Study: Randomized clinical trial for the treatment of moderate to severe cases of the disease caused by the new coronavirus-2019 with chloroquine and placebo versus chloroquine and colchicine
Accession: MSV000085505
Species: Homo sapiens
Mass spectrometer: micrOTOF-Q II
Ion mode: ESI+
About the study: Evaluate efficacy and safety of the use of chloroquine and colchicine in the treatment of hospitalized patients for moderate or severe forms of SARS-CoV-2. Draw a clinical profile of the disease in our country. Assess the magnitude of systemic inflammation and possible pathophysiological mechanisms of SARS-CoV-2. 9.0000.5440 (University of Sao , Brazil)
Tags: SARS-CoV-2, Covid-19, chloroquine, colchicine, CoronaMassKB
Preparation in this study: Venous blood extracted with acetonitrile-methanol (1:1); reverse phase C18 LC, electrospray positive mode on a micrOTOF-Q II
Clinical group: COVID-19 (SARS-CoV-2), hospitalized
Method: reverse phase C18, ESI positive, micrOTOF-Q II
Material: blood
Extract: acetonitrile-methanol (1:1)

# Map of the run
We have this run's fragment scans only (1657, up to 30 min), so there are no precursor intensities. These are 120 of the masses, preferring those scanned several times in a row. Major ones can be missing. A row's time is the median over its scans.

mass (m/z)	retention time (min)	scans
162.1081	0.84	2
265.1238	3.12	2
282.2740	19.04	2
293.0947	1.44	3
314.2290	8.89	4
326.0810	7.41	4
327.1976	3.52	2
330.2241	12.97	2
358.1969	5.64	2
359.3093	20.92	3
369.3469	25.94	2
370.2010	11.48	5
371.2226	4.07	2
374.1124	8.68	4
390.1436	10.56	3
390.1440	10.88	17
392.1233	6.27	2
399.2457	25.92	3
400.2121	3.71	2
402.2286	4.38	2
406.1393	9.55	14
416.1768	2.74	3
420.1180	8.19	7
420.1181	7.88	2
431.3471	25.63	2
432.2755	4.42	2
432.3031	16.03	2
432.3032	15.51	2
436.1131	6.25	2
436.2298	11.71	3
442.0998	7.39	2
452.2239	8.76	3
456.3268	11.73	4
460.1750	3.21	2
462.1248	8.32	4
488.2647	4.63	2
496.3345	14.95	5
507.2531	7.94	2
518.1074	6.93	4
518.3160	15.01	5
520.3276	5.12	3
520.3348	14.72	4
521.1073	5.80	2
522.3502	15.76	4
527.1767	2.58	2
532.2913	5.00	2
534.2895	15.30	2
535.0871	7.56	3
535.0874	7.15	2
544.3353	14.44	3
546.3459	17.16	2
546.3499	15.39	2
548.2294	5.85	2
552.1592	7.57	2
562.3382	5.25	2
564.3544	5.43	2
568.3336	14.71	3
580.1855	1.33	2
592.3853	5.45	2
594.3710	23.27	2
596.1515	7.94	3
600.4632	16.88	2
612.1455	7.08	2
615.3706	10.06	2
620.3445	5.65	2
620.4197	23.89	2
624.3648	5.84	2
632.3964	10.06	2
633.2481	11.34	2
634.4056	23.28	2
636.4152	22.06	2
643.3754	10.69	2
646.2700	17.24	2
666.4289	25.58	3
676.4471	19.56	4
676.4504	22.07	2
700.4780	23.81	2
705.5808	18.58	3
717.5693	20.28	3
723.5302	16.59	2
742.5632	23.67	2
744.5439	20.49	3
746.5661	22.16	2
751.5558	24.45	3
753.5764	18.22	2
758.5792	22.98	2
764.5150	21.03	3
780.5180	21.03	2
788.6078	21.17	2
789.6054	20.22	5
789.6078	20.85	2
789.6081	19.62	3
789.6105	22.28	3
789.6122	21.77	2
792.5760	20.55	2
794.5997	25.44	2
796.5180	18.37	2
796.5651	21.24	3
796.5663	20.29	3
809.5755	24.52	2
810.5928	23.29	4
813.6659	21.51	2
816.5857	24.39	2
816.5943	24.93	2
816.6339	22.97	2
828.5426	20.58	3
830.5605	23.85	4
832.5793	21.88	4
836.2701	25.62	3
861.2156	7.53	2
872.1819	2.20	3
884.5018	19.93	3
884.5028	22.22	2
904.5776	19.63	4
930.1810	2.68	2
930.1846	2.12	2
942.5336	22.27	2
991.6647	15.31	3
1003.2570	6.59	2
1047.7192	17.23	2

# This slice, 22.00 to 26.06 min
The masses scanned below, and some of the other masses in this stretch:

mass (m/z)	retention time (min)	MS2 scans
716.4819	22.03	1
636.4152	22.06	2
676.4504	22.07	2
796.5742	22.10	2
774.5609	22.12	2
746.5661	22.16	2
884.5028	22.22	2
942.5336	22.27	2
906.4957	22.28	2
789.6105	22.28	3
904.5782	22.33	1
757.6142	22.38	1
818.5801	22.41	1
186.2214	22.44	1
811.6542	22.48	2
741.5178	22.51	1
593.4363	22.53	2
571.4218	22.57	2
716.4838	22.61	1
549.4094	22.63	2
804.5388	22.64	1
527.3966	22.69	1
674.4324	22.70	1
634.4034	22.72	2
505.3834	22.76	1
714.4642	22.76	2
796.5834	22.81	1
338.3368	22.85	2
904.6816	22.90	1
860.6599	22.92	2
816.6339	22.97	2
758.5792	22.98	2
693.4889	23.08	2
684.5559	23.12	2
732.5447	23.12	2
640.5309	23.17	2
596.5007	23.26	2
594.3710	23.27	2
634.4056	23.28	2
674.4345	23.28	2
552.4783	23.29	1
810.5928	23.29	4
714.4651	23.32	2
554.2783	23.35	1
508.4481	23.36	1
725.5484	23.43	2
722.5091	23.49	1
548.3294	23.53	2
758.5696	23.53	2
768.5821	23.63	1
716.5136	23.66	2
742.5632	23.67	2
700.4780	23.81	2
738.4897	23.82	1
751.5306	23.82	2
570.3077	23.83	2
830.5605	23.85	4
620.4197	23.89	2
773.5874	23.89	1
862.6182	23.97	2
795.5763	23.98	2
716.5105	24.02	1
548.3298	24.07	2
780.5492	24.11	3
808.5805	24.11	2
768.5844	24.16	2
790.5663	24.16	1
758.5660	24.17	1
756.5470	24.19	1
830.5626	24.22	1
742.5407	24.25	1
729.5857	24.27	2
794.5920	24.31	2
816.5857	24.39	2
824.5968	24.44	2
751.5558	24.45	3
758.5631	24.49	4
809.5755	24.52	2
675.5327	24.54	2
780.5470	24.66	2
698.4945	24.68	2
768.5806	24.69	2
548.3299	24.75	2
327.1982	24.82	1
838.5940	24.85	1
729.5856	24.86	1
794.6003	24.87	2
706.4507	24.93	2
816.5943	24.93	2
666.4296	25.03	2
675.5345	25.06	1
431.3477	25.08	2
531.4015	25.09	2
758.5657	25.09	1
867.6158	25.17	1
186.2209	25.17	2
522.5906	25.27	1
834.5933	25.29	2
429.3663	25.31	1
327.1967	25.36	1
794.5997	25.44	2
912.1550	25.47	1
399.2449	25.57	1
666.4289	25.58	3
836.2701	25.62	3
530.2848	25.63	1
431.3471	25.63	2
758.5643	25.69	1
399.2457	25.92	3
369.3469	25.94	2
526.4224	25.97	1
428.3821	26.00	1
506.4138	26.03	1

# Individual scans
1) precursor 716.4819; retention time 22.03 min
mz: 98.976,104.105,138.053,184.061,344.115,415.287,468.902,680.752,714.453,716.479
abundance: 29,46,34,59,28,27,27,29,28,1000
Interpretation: Small ions: 104.105 C5H14NO+. Tentative formulas, best first: C38H71NO9P+ 0.16.

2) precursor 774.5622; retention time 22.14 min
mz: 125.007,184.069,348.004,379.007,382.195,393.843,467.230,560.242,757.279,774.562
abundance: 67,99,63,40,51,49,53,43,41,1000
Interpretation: Best ion formula, uncertain: C42H81NO9P+.

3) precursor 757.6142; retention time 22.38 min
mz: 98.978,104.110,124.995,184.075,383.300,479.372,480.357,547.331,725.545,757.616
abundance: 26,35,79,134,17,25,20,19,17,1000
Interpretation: C43H86N2O6P+; most likely C43H85N2O6P as [M+H]+. No structure assigned.

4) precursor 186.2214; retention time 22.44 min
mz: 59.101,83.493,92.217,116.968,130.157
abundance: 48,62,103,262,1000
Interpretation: The ion is C12H28N+. Confidence 0.99. Likely class: Organonitrogen compounds.
Peak assignments:
  130.157 C8H20N+ (C4H8 lost)

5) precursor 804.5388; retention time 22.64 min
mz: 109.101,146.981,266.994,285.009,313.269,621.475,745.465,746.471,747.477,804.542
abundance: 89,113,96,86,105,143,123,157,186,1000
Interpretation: Mass differences fit C3H9N to 745.465. Small ions: 109.101 C8H13+.

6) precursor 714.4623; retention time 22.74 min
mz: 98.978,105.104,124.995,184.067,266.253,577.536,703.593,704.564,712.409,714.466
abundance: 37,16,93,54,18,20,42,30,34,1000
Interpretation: Best ion formula, uncertain: C38H69NO9P+. A better scan would help confirm this.

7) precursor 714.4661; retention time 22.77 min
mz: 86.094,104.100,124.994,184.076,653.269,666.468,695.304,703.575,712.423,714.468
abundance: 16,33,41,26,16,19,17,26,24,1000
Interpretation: A weak lead: PS O-32:4, C38H68NO9P, [M+H]+.

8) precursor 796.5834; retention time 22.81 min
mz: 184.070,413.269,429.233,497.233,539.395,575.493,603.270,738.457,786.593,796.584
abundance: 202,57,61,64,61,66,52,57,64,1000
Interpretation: Best ion formula, uncertain: C45H83NO8P+.

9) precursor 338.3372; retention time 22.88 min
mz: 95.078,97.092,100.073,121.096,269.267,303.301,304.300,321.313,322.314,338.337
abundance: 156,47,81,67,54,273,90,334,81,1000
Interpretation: C22H44NO+; most likely C22H43NO as [M+H]+. No structure assigned. A better scan would help confirm this. Confidence 0.72.
Peak assignments:
  338.337 C22H44NO+ (precursor)
  321.313 C22H41O+ (NH3 lost)
  304.300 C21H38N+
  303.301 C22H39+ (H2O + NH3 lost)

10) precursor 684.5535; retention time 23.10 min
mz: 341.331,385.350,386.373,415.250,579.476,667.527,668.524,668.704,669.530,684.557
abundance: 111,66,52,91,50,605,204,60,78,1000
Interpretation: Mass differences fit NH3 to 667.527. Tentative formulas, best first: C43H74NO5+ 0.66; C38H74N3O7+ 0.10. The first would be C43H70O5 as [M+NH4]+. Assuming C43H74NO5+: fragment formulas: 668.524 C42H70NO5+, 667.527 C43H71O5+, 579.476 C39H63O3+, 415.250 C25H35O5+.

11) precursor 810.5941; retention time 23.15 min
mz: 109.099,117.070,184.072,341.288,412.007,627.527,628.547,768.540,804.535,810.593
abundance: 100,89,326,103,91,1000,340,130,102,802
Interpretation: A weak lead: PC 38:4, C46H85NO8P, [M]+. Confidence 0.68.
Peak assignments:
  810.593 C46H85NO8P+ (precursor)
  184.072 C5H15NO4P+
  117.070 C9H9+
  109.099 C8H13+

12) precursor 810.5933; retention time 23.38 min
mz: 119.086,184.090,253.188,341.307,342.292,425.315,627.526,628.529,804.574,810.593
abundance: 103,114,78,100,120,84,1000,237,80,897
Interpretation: A weak lead: PC 38:4, C46H84NO8P, [M+H]+. A better scan would help confirm this. Confidence 0.68.
Peak assignments:
  810.593 C46H85NO8P+ (precursor)
  119.086 C9H11+

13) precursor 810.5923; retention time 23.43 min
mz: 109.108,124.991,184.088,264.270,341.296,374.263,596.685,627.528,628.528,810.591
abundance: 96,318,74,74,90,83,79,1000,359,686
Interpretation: A weak lead: PC O-38:5;O, C46H84NO8P, [M+H]+. A better scan would help confirm this. Confidence 0.53.
Peak assignments:
  810.591 C46H85NO8P+ (precursor)
  628.528 C40H70NO4+ (C6H15O4P lost)
  264.270 C18H34N+

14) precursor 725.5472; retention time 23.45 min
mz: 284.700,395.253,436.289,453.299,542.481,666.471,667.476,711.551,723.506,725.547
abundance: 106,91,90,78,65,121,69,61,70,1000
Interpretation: Mass differences fit C3H9N to 666.471.

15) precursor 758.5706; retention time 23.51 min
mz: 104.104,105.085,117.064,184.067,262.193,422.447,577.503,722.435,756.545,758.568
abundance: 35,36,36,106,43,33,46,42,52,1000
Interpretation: Best ion formula, uncertain: C42H81NO8P+. A better scan would help confirm this.

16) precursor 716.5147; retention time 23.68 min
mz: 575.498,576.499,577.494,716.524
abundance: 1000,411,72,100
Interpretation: C39H75NO8P+; most likely C39H74NO8P as [M+H]+. No structure assigned. Confidence 0.96.
Peak assignments:
  716.524 C39H75NO8P+ (precursor)
  577.494 C33H70O5P+ (C6H5NO3 lost)
  576.499 C36H66NO4+ (C3H9O4P lost)
  575.498 C37H67O4+ (C2H8NO4P lost)

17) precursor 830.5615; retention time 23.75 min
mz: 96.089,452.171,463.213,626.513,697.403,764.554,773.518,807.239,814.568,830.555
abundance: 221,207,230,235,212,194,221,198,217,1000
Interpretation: Best ion formula, uncertain: C46H82NNaO8P+. Another ion of the same compound would help confirm this.

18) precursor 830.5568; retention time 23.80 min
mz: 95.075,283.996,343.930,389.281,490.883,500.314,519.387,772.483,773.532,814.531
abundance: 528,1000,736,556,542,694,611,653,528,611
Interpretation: A weak lead: PC 38:5, C46H82NO8P, [M+Na]+. Another ion of the same compound would help confirm this. Confidence 0.61.
Peak assignments:
  814.531 C45H78NNaO8P+ (CH4 lost)
  772.483 C42H72NNaO8P+ (C4H10 lost)

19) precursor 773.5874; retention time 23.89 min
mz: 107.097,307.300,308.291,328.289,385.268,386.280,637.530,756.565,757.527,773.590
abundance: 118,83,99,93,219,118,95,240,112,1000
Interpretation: Mass differences fit NH3 to 756.565.

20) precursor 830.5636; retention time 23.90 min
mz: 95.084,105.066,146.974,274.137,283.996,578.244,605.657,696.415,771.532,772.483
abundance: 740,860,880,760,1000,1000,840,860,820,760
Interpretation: Best ion formula, uncertain: C46H82NNaO8P+. Another ion of the same compound would help confirm this.

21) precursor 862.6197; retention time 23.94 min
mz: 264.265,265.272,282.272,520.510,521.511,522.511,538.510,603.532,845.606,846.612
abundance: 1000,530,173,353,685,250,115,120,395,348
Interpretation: The ion is C46H88NO13+.

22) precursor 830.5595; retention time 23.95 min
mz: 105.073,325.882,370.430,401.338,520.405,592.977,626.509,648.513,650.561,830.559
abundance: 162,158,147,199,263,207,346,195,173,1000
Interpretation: A weak lead: PC 38:5, C46H82NO8P, [M+Na]+. Another ion of the same compound would help confirm this. Confidence 0.55.

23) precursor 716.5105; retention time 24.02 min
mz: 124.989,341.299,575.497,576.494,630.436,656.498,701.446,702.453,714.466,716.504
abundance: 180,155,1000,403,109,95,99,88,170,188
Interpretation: Mass differences fit C2H8NO4P to 575.497.

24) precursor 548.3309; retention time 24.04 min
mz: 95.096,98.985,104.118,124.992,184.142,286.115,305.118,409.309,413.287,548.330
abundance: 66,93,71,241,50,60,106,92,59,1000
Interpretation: Small ions: 104.118 C4H14N3+.

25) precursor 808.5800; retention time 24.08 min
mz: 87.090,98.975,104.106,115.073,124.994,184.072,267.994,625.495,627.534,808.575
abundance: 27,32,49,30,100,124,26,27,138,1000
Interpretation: Level 3: PC 38:5 | C46H82NO8P | [M+H]+.
Peak assignments:
  808.575 C46H83NO8P+ (precursor)
  627.534 C41H71O4+ (C5H12NO4P lost)
  184.072 C5H15NO4P+
  104.106 C5H14NO+

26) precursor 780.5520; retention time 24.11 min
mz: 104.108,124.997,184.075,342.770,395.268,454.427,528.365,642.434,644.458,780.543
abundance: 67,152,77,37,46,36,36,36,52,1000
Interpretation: Best ion formula, uncertain: C44H79NO8P+.

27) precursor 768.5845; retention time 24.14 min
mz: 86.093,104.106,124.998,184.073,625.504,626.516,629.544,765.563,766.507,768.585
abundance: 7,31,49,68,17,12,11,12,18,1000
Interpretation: Level 3: PC O-36:4 | C44H82NO7P | [M+H]+.
Peak assignments:
  768.585 C44H83NO7P+ (precursor)
  124.998 C2H6O4P+
  104.106 C5H14NO+

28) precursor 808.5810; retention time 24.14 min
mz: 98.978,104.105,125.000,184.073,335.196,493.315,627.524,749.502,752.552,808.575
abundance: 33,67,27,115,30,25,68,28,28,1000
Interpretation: A weak lead: PC 38:5, C46H82NO8P, [M+H]+. Confidence 0.64.
Peak assignments:
  808.575 C46H83NO8P+ (precursor)
  752.552 C43H79NO7P+ (C3H4O lost)
  749.502 C43H74O8P+ (C3H9N lost)
  184.073 C5H15NO4P+
  125.000 C2H6O4P+

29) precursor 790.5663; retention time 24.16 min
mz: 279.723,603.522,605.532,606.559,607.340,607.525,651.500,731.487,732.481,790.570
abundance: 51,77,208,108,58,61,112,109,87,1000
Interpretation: Appears at about the same time as scan 27, and the two masses fit one molecule, C44H82NO7P, as [M+H]+ there and [M+Na]+ here. That would make the ion C44H82NNaO7P+.

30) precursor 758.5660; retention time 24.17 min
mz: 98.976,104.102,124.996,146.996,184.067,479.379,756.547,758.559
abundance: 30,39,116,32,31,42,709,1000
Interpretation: Best ion formula, uncertain: C42H81NO8P+.

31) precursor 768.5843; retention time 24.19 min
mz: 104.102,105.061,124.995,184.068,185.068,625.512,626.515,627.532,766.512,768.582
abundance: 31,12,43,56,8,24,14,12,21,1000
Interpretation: Best ion formula, uncertain: C44H83NO7P+.

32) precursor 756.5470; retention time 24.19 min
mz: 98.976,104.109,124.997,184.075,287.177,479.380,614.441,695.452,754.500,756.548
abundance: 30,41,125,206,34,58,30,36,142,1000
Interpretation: Level 3: PC 34:3 | C42H78NO8P | [M+H]+. Sum composition; the individual chains are not resolved.

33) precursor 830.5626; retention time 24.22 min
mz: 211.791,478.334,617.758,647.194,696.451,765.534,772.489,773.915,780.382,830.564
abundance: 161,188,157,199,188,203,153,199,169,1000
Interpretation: Best ion formula, uncertain: C46H82NNaO8P+. Another ion of the same compound would help confirm this.

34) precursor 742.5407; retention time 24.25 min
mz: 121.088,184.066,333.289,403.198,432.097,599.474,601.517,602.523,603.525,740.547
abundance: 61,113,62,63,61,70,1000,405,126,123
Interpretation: Likely the lipid PE 36:3 (C41H76NO8P, [M+H]+). Confidence 0.74.
Peak assignments:
  601.517 C39H69O4+ (C2H8NO4P lost)

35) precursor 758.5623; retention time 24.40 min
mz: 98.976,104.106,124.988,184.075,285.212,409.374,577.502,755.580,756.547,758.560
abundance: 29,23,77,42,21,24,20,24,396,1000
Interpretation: Best ion formula, uncertain: C42H81NO8P+. A better scan would help confirm this.

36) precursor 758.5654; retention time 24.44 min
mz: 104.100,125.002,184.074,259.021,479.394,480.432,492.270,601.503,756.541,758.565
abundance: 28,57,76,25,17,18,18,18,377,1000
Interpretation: Best ion formula, uncertain: C42H81NO8P+.

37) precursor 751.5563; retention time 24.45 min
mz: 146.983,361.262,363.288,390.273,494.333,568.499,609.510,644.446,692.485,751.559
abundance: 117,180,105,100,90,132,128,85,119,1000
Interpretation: Mass differences fit C3H9N to 692.485.

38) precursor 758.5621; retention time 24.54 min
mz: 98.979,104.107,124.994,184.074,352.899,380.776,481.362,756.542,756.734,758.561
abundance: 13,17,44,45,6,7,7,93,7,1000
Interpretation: Best ion formula, uncertain: C42H81NO8P+. A better scan would help confirm this.

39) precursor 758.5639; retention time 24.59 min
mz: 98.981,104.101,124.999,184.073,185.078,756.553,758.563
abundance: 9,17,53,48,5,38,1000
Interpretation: PC 34:2, C42H80NO8P, [M+H]+; phosphatidylcholine by its class-specific fragments.
Peak assignments:
  758.563 C42H81NO8P+ (precursor)
  184.073 C5H15NO4P+
  124.999 C2H6O4P+

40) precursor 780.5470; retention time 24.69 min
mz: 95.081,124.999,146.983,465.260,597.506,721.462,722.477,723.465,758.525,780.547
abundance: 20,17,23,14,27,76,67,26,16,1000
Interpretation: Best ion formula, uncertain: C42H80NNaO8P+. Confidence 0.57.
Peak assignments:
  780.547 C42H80NNaO8P+ (precursor)
  722.477 C38H70NNaO8P+ (C4H10 lost)
  146.983 C4H4O4P+

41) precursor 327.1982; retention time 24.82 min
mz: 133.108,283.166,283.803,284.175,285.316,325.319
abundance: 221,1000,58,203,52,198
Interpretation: Best ion formula, uncertain: C14H31O8+. A better scan would help confirm this. Much of the strong signal is not assigned to this ion.

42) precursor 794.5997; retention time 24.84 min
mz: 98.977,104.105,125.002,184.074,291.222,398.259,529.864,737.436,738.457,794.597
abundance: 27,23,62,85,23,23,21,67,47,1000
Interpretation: ether phosphatidylcholine; PC O-38:5; C46H84NO7P; [M+H]+. Only the total of carbons and double bonds is known.
Peak assignments:
  794.597 C46H85NO7P+ (precursor)
  104.105 C5H14NO+

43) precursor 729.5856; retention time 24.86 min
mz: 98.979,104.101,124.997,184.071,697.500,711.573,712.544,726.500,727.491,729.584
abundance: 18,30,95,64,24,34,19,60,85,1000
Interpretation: Lipid: SM 36:2;O2 (C41H81N2O6P, [M+H]+).
Peak assignments:
  729.584 C41H82N2O6P+ (precursor)
  711.573 C41H80N2O5P+ (H2O lost)
  184.071 C5H15NO4P+
  124.997 C4HN2O3+

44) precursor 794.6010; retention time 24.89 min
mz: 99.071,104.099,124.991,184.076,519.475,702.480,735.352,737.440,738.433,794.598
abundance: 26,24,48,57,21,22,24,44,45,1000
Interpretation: Best ion formula, uncertain: C46H85NO7P+. A better scan would help confirm this.

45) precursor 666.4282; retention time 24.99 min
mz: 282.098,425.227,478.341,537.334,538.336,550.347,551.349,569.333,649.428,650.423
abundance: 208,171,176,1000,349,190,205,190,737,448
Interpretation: Unassigned.

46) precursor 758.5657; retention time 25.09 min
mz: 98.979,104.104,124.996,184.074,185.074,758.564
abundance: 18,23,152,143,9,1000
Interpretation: Level 3: PC 34:2 | C42H80NO8P | [M+H]+.

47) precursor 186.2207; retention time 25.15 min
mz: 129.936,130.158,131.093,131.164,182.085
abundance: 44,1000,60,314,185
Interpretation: The ion is C12H28N+. Confidence 0.97. Likely class: Organonitrogen compounds.
Peak assignments:
  130.158 C8H20N+ (C4H8 lost)

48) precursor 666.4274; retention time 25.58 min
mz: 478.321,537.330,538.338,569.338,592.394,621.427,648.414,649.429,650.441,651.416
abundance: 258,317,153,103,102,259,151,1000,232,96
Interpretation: Mass differences fit H2O to 648.414. Tentative formulas, best first: C35H60N3O9+ 0.13.

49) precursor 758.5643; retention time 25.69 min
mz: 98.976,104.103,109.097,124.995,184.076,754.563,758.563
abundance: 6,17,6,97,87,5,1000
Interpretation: The ion is C42H81NO8P+.

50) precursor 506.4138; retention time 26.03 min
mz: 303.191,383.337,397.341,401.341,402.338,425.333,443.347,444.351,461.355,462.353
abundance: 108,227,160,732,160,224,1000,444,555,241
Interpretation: Mass differences fit C2H7N to 461.355.

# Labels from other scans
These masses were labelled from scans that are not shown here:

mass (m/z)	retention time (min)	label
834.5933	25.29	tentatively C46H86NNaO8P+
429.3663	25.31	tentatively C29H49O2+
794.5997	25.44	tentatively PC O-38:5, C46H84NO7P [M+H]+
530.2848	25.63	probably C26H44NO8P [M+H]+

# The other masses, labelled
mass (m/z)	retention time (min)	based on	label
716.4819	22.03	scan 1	unassigned
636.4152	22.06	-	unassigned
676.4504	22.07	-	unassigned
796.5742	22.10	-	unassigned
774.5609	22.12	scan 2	tentatively C42H81NO9P+
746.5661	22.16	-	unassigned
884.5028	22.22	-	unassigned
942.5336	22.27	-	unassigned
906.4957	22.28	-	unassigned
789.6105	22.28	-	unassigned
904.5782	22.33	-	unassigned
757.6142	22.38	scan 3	probably C43H85N2O6P [M+H]+
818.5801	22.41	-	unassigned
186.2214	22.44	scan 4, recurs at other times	C12H28N+ (perhaps background, or a peak's tail)
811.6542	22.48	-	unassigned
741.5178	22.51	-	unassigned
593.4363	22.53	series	probably a PEG-type polymer or detergent, in a series with steps of C2H4O
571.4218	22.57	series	probably a PEG-type polymer or detergent, in a series with steps of C2H4O
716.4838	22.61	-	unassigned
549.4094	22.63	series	probably a PEG-type polymer or detergent, in a series with steps of C2H4O
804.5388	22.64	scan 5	unassigned
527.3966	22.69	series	probably a PEG-type polymer or detergent, in a series with steps of C2H4O
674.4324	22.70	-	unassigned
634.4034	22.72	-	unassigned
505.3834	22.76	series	probably a PEG-type polymer or detergent, in a series with steps of C2H4O
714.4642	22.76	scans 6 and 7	tentatively PS O-32:4, C38H68NO9P [M+H]+
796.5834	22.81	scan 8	tentatively C45H83NO8P+
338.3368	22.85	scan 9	probably C22H43NO [M+H]+
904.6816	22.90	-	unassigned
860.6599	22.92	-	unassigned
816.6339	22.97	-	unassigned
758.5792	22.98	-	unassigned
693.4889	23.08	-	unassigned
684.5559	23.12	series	probably a PEG-type polymer or detergent, in a series with steps of C2H4O
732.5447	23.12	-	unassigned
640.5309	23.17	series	probably a PEG-type polymer or detergent, in a series with steps of C2H4O
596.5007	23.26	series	probably a PEG-type polymer or detergent, in a series with steps of C2H4O
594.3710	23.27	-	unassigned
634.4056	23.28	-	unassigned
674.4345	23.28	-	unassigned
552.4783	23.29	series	probably a PEG-type polymer or detergent, in a series with steps of C2H4O
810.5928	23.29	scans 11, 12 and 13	tentatively PC 38:4, C46H85NO8P [M]+
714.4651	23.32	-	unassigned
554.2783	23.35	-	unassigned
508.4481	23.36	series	probably a PEG-type polymer or detergent, in a series with steps of C2H4O
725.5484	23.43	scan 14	unassigned
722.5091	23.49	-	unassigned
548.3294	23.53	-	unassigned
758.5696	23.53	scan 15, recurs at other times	tentatively C42H81NO8P+ (perhaps background, or a peak's tail)
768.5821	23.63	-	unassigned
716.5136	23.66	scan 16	probably C39H74NO8P [M+H]+
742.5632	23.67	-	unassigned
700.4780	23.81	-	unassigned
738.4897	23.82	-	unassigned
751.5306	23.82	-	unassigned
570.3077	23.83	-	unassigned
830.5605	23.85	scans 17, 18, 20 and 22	tentatively PC 38:5, C46H82NO8P [M+Na]+
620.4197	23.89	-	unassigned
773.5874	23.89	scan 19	unassigned
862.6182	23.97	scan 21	probably C46H88NO13+
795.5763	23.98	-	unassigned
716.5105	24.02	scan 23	unassigned
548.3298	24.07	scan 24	unassigned
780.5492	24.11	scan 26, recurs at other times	tentatively C44H79NO8P+ (perhaps background, or a peak's tail)
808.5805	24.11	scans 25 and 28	PC 38:5, C46H82NO8P [M+H]+
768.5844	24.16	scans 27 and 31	PC O-36:4, C44H82NO7P [M+H]+
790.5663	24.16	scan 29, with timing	probably [M+Na]+ of the molecule that gives 768.5844 (PC O-36:4)
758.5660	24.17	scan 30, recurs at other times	tentatively C42H81NO8P+ (perhaps background, or a peak's tail)
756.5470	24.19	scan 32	PC 34:3, C42H78NO8P [M+H]+
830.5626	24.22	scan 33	tentatively C46H82NNaO8P+
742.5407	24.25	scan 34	likely PE 36:3, C41H76NO8P [M+H]+
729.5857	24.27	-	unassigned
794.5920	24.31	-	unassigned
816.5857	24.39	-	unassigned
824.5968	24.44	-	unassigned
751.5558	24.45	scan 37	unassigned
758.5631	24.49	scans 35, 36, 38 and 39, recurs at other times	PC 34:2, C42H80NO8P [M+H]+ (perhaps background, or a peak's tail)
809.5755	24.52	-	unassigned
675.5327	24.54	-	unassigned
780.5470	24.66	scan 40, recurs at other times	tentatively C42H80NNaO8P+ (perhaps background, or a peak's tail)
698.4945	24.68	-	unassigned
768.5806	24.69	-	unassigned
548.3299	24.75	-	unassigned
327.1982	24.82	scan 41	tentatively C14H31O8+ (the spectrum may be mixed)
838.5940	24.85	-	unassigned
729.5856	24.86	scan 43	SM 36:2;O2, C41H81N2O6P [M+H]+
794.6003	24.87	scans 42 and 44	PC O-38:5, C46H84NO7P [M+H]+
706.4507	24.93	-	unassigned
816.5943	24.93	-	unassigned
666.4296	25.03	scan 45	unassigned
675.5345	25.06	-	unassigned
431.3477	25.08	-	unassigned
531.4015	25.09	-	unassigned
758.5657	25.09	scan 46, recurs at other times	PC 34:2, C42H80NO8P [M+H]+ (perhaps background, or a peak's tail)
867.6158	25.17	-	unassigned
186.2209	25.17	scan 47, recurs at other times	C12H28N+ (perhaps background, or a peak's tail)
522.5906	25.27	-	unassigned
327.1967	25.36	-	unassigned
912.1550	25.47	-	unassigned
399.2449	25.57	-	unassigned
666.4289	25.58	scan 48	unassigned
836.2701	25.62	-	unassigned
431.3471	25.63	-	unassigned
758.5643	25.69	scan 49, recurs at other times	probably C42H81NO8P+ (perhaps background, or a peak's tail)
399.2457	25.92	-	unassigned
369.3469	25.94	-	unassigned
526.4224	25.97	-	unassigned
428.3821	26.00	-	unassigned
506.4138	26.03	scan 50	unassigned

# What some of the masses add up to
- At 24.16 min, 2 masses probably come from one molecule, PC O-36:4 (C44H82NO7P): 768.5844 [M+H]+ and 790.5663 [M+Na]+.